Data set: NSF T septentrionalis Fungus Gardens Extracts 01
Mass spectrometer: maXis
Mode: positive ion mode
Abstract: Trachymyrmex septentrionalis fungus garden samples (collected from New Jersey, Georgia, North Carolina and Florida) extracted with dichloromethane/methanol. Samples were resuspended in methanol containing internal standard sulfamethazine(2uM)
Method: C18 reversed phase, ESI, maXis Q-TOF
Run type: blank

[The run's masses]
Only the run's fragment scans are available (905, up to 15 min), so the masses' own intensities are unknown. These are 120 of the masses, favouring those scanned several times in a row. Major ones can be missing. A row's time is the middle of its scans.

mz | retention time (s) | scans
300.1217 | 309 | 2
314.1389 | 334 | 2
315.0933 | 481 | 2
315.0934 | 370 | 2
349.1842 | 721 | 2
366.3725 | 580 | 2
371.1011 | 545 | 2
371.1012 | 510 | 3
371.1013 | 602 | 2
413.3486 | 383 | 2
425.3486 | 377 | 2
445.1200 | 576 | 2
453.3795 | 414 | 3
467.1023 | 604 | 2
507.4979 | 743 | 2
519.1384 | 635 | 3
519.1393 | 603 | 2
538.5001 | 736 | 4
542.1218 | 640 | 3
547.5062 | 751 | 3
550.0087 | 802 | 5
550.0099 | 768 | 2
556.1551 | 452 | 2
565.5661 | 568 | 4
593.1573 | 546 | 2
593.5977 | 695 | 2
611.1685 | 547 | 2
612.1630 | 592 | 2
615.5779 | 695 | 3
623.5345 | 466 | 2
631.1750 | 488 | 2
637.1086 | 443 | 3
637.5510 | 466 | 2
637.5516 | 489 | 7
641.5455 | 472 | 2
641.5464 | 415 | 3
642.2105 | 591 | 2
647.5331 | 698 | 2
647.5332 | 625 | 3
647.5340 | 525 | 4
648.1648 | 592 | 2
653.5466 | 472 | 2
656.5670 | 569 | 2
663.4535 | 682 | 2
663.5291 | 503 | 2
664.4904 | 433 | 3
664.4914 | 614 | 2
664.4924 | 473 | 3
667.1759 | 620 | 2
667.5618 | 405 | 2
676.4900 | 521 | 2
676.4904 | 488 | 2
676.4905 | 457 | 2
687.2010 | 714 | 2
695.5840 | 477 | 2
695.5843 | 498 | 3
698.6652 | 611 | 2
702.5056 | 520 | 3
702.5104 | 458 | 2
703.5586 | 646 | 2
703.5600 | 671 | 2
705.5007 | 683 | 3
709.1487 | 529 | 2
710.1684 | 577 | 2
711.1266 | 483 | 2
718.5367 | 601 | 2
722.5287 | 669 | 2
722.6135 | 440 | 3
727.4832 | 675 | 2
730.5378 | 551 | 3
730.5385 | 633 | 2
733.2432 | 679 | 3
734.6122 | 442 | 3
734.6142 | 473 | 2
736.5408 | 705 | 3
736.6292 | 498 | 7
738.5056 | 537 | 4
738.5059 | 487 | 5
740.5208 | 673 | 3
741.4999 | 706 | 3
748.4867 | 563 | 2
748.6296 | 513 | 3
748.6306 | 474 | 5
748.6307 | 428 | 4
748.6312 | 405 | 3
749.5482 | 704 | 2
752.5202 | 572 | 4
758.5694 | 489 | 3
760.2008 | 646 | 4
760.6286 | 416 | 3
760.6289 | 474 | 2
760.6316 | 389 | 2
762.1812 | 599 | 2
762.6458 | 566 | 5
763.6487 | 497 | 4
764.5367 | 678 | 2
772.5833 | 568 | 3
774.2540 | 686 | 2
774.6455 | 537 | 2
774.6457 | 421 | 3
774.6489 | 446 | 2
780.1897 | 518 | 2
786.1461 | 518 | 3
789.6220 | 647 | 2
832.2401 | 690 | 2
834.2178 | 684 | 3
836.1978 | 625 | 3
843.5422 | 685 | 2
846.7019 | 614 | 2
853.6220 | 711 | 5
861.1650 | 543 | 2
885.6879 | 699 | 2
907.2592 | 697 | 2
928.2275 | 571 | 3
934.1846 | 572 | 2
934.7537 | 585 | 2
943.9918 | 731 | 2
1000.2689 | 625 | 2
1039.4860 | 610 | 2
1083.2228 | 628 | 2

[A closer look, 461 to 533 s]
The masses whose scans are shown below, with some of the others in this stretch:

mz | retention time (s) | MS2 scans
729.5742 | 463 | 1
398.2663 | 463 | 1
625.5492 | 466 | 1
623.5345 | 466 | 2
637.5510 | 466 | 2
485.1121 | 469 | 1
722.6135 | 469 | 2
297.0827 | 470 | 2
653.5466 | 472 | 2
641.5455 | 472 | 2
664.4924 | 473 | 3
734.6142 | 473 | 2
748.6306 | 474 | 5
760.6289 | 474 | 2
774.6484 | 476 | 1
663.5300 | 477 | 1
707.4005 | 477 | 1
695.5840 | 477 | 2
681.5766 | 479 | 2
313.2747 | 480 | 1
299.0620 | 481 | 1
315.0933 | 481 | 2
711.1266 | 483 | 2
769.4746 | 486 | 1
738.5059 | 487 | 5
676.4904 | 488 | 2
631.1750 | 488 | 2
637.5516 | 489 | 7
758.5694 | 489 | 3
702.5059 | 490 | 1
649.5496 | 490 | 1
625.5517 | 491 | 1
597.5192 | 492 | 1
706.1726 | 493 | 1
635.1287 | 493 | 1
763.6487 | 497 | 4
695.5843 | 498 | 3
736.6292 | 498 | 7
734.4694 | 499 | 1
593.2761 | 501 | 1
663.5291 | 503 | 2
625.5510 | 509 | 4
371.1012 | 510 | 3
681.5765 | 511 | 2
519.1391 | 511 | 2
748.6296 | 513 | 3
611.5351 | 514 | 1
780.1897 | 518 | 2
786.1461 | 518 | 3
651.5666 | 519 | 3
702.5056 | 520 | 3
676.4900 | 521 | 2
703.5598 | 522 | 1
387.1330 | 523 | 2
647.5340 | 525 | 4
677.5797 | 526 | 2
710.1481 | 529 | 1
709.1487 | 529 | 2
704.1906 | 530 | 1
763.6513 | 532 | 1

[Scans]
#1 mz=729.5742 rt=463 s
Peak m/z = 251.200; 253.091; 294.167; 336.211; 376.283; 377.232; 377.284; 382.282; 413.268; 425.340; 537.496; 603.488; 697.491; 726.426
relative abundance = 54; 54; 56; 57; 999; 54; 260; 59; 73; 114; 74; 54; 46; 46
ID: Ion formula probably C42H78N2NaO6+. This ion alone may not settle the call. Confidence 0.87.
Assigned peaks: 251.200 = C16H27O2+; 294.167 = C14H25NNaO4+; 377.232 = C22H33O5+; 413.268 = C24H38NaO4+; 425.340 = C27H46NaO2+

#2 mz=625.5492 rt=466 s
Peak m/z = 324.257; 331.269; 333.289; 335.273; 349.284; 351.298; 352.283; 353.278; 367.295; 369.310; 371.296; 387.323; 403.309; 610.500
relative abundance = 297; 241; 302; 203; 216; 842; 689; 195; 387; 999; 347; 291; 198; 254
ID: Ion formula probably C37H73N2O5+.

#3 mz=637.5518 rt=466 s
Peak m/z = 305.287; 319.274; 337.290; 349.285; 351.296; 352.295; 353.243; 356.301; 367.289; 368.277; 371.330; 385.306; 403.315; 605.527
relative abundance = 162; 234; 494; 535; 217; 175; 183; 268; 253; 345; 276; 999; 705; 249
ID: Mass differences fit CH4O to 605.527. Candidate ion formulas, none certain: C38H73N2O5+, score 0.22. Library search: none.

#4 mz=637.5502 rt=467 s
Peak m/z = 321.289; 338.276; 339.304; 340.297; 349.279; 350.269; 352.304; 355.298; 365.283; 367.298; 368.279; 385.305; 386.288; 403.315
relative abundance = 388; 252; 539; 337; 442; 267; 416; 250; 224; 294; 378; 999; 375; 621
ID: Candidate ion formulas, none certain: C38H73N2O5+, score 0.59. Under C38H73N2O5+: peaks explained: 403.315 C21H43N2O5+, 386.288 C21H40NO5+, 385.305 C21H41N2O4+, 368.279 C21H38NO4+, 350.269 C21H36NO3+, 339.304 C25H39+, 321.289 C20H37N2O+. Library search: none.

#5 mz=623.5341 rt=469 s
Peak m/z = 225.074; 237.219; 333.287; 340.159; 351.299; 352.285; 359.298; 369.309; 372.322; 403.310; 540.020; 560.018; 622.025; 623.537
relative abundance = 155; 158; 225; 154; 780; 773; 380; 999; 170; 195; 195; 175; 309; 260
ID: Ion formula probably C37H71N2O5+. This ion alone may not settle the call. Confidence 0.86.
Assigned peaks: 351.299 = C21H39N2O2+; 352.285 = C21H38NO3+; 369.309 = C21H41N2O3+; 623.537 = C37H71N2O5+ (precursor)

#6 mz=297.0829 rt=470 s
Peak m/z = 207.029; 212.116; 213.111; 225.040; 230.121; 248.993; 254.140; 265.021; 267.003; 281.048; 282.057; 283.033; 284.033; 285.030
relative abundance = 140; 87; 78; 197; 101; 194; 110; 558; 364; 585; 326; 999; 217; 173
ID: Reads as siloxane background ion. A better scan would help confirm this. Confidence 0.93.

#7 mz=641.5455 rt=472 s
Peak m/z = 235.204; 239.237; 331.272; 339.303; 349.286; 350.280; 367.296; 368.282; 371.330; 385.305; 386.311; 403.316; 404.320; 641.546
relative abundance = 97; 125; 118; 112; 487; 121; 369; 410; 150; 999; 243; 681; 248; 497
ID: Likely formula C37H72N2O6 ([M+H]+, ion C37H73N2O6+). Confidence 0.86.
Assigned peaks: 239.237 = C16H31O+; 339.303 = C25H39+; 349.286 = C21H37N2O2+; 350.280 = C22H38O3+•; 367.296 = C21H39N2O3+; 385.305 = C21H41N2O4+; 403.316 = C21H43N2O5+; 641.546 = C37H73N2O6+ (precursor)

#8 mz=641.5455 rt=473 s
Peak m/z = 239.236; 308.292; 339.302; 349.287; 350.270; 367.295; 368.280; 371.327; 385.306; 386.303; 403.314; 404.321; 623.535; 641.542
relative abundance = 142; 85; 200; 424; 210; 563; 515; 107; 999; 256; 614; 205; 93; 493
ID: Likely formula C37H72N2O6 ([M+H]+, ion C37H73N2O6+). Confidence 0.86.
Assigned peaks: 239.236 = C16H31O+; 339.302 = C20H39N2O2+; 349.287 = C26H37+; 350.270 = C21H36NO3+; 367.295 = C21H39N2O3+; 368.280 = C21H38NO4+; 371.327 = C21H43N2O3+; 385.306 = C21H41N2O4+; 623.535 = C37H71N2O5+ loss of H2O

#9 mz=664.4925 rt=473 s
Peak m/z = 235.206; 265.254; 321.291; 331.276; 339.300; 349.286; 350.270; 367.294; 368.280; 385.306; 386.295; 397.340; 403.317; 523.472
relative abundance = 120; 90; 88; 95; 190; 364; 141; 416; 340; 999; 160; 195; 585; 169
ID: Ion formula probably C35H71NO8P+. A better scan would help confirm this.

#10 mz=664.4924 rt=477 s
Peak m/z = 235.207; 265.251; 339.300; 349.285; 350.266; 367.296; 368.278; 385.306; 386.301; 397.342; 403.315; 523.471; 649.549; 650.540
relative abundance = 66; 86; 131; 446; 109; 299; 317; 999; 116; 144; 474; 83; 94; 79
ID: Ion formula probably C35H71NO8P+. A better scan would help confirm this.

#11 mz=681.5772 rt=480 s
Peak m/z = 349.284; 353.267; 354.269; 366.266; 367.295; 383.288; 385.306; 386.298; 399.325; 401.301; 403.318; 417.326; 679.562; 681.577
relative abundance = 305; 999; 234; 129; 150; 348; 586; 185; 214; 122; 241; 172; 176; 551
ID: Ion formula probably C40H77N2O6+. A better scan would help confirm this.

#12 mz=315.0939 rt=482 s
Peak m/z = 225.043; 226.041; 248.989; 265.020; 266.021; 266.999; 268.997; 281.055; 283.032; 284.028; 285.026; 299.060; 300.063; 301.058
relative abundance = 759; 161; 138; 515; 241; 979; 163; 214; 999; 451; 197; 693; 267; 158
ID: Reads as siloxane background ion. Confidence 0.95.

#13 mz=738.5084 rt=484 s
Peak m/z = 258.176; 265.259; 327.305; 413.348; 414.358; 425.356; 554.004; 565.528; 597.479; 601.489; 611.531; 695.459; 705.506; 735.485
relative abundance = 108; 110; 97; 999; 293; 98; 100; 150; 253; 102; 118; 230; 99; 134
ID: Ion formula probably C41H73NO8P+. A better scan would help confirm this. Confidence 0.61.
Assigned peaks: 327.305 = C24H39+; 414.358 = C24H48NO4+

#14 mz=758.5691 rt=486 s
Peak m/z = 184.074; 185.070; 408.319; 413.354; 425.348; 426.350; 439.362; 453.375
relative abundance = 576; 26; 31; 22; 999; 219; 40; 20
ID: phosphatidylcholine; PC 34:2; C42H80NO8P; [M+H]+.

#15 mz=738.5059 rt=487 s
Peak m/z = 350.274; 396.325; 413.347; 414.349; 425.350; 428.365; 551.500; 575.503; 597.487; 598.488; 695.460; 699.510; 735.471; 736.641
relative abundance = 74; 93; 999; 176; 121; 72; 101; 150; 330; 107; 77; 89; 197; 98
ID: Ion formula probably C41H73NO8P+.

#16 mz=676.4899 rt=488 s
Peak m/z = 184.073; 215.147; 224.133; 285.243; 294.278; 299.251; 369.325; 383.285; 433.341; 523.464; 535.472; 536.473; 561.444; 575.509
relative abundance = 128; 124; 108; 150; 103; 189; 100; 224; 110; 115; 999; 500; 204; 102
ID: Composition C36H71NO8P+; not identified further. Confidence 0.94. Class: Glycerophospholipids.
Assigned peaks: 184.073 = C5H15NO4P+; 285.243 = C17H33O3+; 294.278 = C19H36NO+; 535.472 = C34H63O4+; 561.444 = C35H62O3P+

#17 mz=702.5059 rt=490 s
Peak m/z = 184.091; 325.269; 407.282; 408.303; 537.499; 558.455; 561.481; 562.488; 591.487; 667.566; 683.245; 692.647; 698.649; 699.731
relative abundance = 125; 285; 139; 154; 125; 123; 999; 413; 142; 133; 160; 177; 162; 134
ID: Ion formula probably C38H73NO8P+.

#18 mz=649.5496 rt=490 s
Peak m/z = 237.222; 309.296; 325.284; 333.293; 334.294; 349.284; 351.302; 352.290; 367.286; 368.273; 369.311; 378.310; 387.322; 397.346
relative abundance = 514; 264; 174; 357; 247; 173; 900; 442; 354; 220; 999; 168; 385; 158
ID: Ion formula probably C39H73N2O5+. Confidence 0.71.
Assigned peaks: 237.222 = C16H29O+; 325.284 = C19H37N2O2+; 334.294 = C18H40NO4+; 349.284 = C21H37N2O2+; 351.302 = C21H39N2O2+; 369.311 = C21H41N2O3+; 387.322 = C21H43N2O4+
Structure candidates for C39H72N2O5 [M+H]+, most likely first: 0.15 CCCCCC=CCC=CCCCCCCCC(=O)OC(CCCCCCCC)CCCCCCC(=O)NC(CCCN)C(=O)O; 0.03 CCCCCCC=CCCCCCCCCC(O)C(=O)OC(CCCCCCCCCCCCC)CC(=O)NC1CCCNC1=O; 0.82 none of these

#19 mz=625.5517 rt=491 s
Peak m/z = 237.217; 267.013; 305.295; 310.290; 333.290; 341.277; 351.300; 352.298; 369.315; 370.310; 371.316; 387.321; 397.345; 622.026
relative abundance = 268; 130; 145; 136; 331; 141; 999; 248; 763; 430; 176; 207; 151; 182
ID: Ion formula probably C37H73N2O5+.

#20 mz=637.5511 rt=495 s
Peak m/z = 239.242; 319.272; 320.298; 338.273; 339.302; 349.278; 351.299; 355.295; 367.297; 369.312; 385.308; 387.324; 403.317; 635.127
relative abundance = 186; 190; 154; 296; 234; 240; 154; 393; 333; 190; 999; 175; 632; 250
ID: Ion formula probably C38H73N2O5+. Confidence 0.57.
Assigned peaks: 338.273 = C23H34N2+•; 339.302 = C20H39N2O2+; 351.299 = C21H39N2O2+; 355.295 = C20H39N2O3+; 369.312 = C21H41N2O3+; 385.308 = C21H41N2O4+; 403.317 = C21H43N2O5+

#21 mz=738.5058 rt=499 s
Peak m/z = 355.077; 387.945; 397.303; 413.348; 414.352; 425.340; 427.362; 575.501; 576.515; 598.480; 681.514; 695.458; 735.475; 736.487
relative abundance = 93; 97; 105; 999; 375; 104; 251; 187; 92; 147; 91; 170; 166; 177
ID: Ion formula probably C41H73NO8P+. Confidence 0.59. Class: Glycerophospholipids.
Assigned peaks: 575.501 = C37H67O4+; 576.515 = C40H66NO+

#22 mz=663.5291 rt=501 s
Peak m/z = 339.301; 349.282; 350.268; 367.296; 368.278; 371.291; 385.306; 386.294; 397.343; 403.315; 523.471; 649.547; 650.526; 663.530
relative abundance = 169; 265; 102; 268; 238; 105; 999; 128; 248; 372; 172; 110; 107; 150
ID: Candidate ion formulas, none certain: C39H71N2O6+, score 0.19. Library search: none.

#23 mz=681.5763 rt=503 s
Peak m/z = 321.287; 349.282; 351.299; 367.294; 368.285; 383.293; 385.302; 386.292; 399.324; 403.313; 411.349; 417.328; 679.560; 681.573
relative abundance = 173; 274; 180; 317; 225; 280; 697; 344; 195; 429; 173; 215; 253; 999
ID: Ion formula probably C40H77N2O6+. A better scan would help confirm this.

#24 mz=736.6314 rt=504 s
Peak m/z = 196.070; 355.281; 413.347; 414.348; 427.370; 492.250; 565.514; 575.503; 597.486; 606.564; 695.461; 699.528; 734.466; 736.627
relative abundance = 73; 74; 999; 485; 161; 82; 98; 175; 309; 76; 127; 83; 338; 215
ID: Ion formula probably C44H83N2O6+. What was isolated is the M+1 isotope of that ion.

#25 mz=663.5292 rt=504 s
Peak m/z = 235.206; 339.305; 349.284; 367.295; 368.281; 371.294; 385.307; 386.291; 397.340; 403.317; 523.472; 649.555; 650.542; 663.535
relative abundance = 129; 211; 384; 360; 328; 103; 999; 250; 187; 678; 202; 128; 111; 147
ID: Candidate ion formulas, none certain: C39H71N2O6+, score 0.59. The first would be C39H70N2O6 as [M+H]+. Under C39H71N2O6+: assigned product ions: 523.472 C33H63O4+, 403.317 C21H43N2O5+, 386.291 C21H40NO5+, 385.307 C21H41N2O4+, 371.294 C25H39O2+, 368.281 C21H38NO4+, 367.295 C21H39N2O3+, 349.284 C21H37N2O2+, 339.305 C25H39+, 235.206 C16H27O+. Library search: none.

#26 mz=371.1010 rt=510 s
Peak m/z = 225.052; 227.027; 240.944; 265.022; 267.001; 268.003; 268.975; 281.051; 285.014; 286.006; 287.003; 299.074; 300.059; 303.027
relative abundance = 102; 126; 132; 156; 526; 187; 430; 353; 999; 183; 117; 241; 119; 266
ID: Reads as siloxane background ion. A better scan would help confirm this. Confidence 0.93.

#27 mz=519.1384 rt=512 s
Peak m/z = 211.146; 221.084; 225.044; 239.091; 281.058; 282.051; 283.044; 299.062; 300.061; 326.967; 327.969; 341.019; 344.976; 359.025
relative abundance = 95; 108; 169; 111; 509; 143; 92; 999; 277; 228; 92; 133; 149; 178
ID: Reads as siloxane background ion. Confidence 0.95.

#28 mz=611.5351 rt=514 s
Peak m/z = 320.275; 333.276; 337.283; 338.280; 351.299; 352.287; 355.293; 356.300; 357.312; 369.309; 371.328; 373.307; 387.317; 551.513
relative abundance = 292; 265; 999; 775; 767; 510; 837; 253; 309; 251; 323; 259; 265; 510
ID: Ion formula probably C36H71N2O5+.

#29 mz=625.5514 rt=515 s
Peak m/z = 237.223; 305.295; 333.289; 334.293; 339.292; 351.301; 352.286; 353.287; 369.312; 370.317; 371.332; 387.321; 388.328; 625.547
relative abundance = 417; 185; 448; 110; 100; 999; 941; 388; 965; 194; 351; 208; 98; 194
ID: [M+H]+ of C37H72N2O5; a weak lead is CCCCCCCCCCCCCCCC(=O)OC(CCCCCCCCCCCCC)CC(=O)NC(CCCN)C(=O)O or something close to it. Confidence 0.50. Class: Carboxylic acids and derivatives.
Assigned peaks: 305.295 = C20H37N2+; 333.289 = C21H37N2O+; 339.292 = C24H37N+•; 351.301 = C21H39N2O2+; 369.312 = C21H41N2O3+; 387.321 = C21H43N2O4+; 625.547 = C37H73N2O5+ (precursor)
Structure candidates for C37H72N2O5 [M+H]+, most likely first: 0.14 CCCCCCCCCCCCCCCC(=O)OC(CCCCCCCCCCCCC)CC(=O)NC(CCCN)C(=O)O; 0.04 CCCCCCCCCCCCCCCC(=O)OC(CCCCCCCC)CCCCCCC(=O)NC(CCCN)C(=O)O; 0.82 none of these

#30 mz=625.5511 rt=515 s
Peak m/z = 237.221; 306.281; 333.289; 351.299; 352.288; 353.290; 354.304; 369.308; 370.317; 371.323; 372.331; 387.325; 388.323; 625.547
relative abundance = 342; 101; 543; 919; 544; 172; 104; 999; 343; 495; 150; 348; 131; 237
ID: Ion formula probably C37H73N2O5+. A better scan would help confirm this.

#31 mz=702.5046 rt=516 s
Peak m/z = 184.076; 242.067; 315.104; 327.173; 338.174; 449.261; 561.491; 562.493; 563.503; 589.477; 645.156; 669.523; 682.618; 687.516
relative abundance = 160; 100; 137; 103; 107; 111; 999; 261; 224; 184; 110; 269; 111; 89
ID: Ion formula probably C38H73NO8P+.

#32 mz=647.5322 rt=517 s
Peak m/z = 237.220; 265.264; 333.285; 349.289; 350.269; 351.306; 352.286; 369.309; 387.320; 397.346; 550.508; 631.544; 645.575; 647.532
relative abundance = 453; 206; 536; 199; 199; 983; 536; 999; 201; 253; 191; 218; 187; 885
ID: Likely formula C37H72N2O5 ([M+Na]+, ion C37H72N2NaO5+). Confidence 0.92. Class: Carboxylic acids and derivatives. This ion alone may not settle the call.
Assigned peaks: 237.220 = C16H29O+; 265.264 = C17H33N2+; 349.289 = C26H37+; 350.269 = C21H36NO3+; 351.306 = C26H39+; 352.286 = C21H38NO3+; 387.320 = C21H43N2O4+; 397.346 = C26H46NaO+; 647.532 = C37H72N2NaO5+ (precursor)

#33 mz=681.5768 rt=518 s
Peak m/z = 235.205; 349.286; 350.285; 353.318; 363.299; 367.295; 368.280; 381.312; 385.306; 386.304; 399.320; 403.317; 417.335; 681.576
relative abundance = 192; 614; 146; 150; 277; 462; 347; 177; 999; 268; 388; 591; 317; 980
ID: Likely formula C40H76N2O6 ([M+H]+, ion C40H77N2O6+). Confidence 0.82. Class: Carboxylic acids and derivatives.
Assigned peaks: 235.205 = C16H27O+; 349.286 = C21H37N2O2+; 350.285 = C25H36N+; 363.299 = C22H39N2O2+; 367.295 = C21H39N2O3+; 368.280 = C21H38NO4+; 381.312 = C22H41N2O3+; 385.306 = C21H41N2O4+; 399.320 = C22H43N2O4+; 403.317 = C21H43N2O5+; 681.576 = C40H77N2O6+ (precursor)

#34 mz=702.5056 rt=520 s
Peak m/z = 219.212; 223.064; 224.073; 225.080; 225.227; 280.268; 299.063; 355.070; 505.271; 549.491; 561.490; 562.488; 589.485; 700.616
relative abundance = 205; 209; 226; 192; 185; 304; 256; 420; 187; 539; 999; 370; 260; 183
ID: Ion formula probably C40H73KNO6+. This ion alone may not settle the call.

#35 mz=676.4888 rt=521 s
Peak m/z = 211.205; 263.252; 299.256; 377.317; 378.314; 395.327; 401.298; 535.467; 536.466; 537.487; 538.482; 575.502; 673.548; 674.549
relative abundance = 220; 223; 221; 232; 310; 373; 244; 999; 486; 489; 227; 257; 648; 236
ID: Ion formula probably C36H71NO8P+.

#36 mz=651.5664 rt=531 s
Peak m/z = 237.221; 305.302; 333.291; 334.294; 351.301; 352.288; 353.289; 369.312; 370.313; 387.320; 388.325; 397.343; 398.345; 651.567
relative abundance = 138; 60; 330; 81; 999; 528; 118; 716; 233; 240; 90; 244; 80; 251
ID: Likely formula C39H74N2O5 ([M+H]+, ion C39H75N2O5+). Confidence 0.97. Class: Carboxylic acids and derivatives.
Assigned peaks: 237.221 = C16H29O+; 333.291 = C21H37N2O+; 351.301 = C21H39N2O2+; 352.288 = C24H36N2+•; 369.312 = C21H41N2O3+; 387.320 = C21H43N2O4+; 397.343 = C23H45N2O3+; 651.567 = C39H75N2O5+ (precursor)
Structure candidates for C39H74N2O5 [M+H]+, most likely first: 0.08 CCCCCCCCC=CCCCCCCCC(=O)OC(CCCCCCCCCCCCC)CC(=O)NC(CCCN)C(=O)O (in silico); 0.07 CCCCCCCCC=CCCCCCCCC(=O)OC(CCCCCCCC)CCCCCCC(=O)NC(CCCN)C(=O)O; 0.85 none of these

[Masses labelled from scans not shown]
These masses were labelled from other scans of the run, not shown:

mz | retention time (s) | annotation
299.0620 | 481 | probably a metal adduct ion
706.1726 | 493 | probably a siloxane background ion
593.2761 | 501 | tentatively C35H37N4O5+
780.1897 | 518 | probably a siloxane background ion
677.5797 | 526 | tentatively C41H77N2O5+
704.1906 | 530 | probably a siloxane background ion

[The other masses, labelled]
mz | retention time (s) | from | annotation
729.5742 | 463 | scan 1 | tentatively C42H78N2NaO6+
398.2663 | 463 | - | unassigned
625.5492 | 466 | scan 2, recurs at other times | tentatively C37H73N2O5+ (perhaps background, or a peak's tail)
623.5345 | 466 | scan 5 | tentatively C37H71N2O5+
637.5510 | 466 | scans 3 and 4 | unassigned
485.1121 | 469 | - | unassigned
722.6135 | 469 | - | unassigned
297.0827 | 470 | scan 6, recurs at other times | probably a siloxane background ion (perhaps background, or a peak's tail)
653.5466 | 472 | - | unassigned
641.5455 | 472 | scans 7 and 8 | probably C37H72N2O6 [M+H]+
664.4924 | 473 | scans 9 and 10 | tentatively C35H71NO8P+
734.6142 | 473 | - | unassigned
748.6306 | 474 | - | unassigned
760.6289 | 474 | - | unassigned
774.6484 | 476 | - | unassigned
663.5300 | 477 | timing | probably [M+Na]+ of the molecule that gives 641.5455 (C37H72N2O6)
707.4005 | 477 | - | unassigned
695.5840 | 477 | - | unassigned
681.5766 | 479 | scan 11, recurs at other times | tentatively C40H77N2O6+ (perhaps background, or a peak's tail)
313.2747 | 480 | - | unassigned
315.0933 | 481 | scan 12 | probably a siloxane background ion
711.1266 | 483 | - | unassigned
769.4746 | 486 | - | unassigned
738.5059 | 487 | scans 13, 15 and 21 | tentatively C41H73NO8P+
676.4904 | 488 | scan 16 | C36H71NO8P+
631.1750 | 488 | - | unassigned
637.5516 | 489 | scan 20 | tentatively C38H73N2O5+
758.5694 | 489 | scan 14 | PC 34:2, C42H80NO8P [M+H]+
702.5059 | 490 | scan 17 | tentatively C38H73NO8P+
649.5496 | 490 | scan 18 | tentatively C39H73N2O5+
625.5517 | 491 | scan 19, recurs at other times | tentatively C37H73N2O5+ (perhaps background, or a peak's tail)
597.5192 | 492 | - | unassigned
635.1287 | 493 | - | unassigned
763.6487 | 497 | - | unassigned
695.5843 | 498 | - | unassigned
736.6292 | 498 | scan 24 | perhaps an isotope peak of C44H83N2O6+
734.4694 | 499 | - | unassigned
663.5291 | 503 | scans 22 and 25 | unassigned
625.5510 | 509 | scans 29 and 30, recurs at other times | tentatively CCCCCCCCCCCCCCCC(=O)OC(CCCCCCCCCCCCC)CC(=O)NC(CCCN)C(=O)O or an isomer, C37H72N2O5 [M+H]+ (perhaps background, or a peak's tail)
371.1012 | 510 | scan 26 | probably a siloxane background ion
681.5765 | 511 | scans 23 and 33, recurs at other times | probably C40H76N2O6 [M+H]+ (perhaps background, or a peak's tail)
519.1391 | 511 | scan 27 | probably a siloxane background ion
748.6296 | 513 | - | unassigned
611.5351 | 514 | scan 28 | tentatively C36H71N2O5+
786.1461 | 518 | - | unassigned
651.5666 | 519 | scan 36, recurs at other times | probably C39H74N2O5 [M+H]+ (perhaps background, or a peak's tail)
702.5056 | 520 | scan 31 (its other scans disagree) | tentatively C38H73NO8P+
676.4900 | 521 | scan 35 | tentatively C36H71NO8P+
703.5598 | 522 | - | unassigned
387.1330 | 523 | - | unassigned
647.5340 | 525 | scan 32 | probably C37H72N2O5 [M+Na]+
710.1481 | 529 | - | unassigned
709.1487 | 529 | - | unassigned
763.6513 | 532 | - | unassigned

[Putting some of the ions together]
- At 472 s, 2 masses probably come from one molecule, C37H72N2O6: 641.5455 [M+H]+ and 663.5300 [M+Na]+.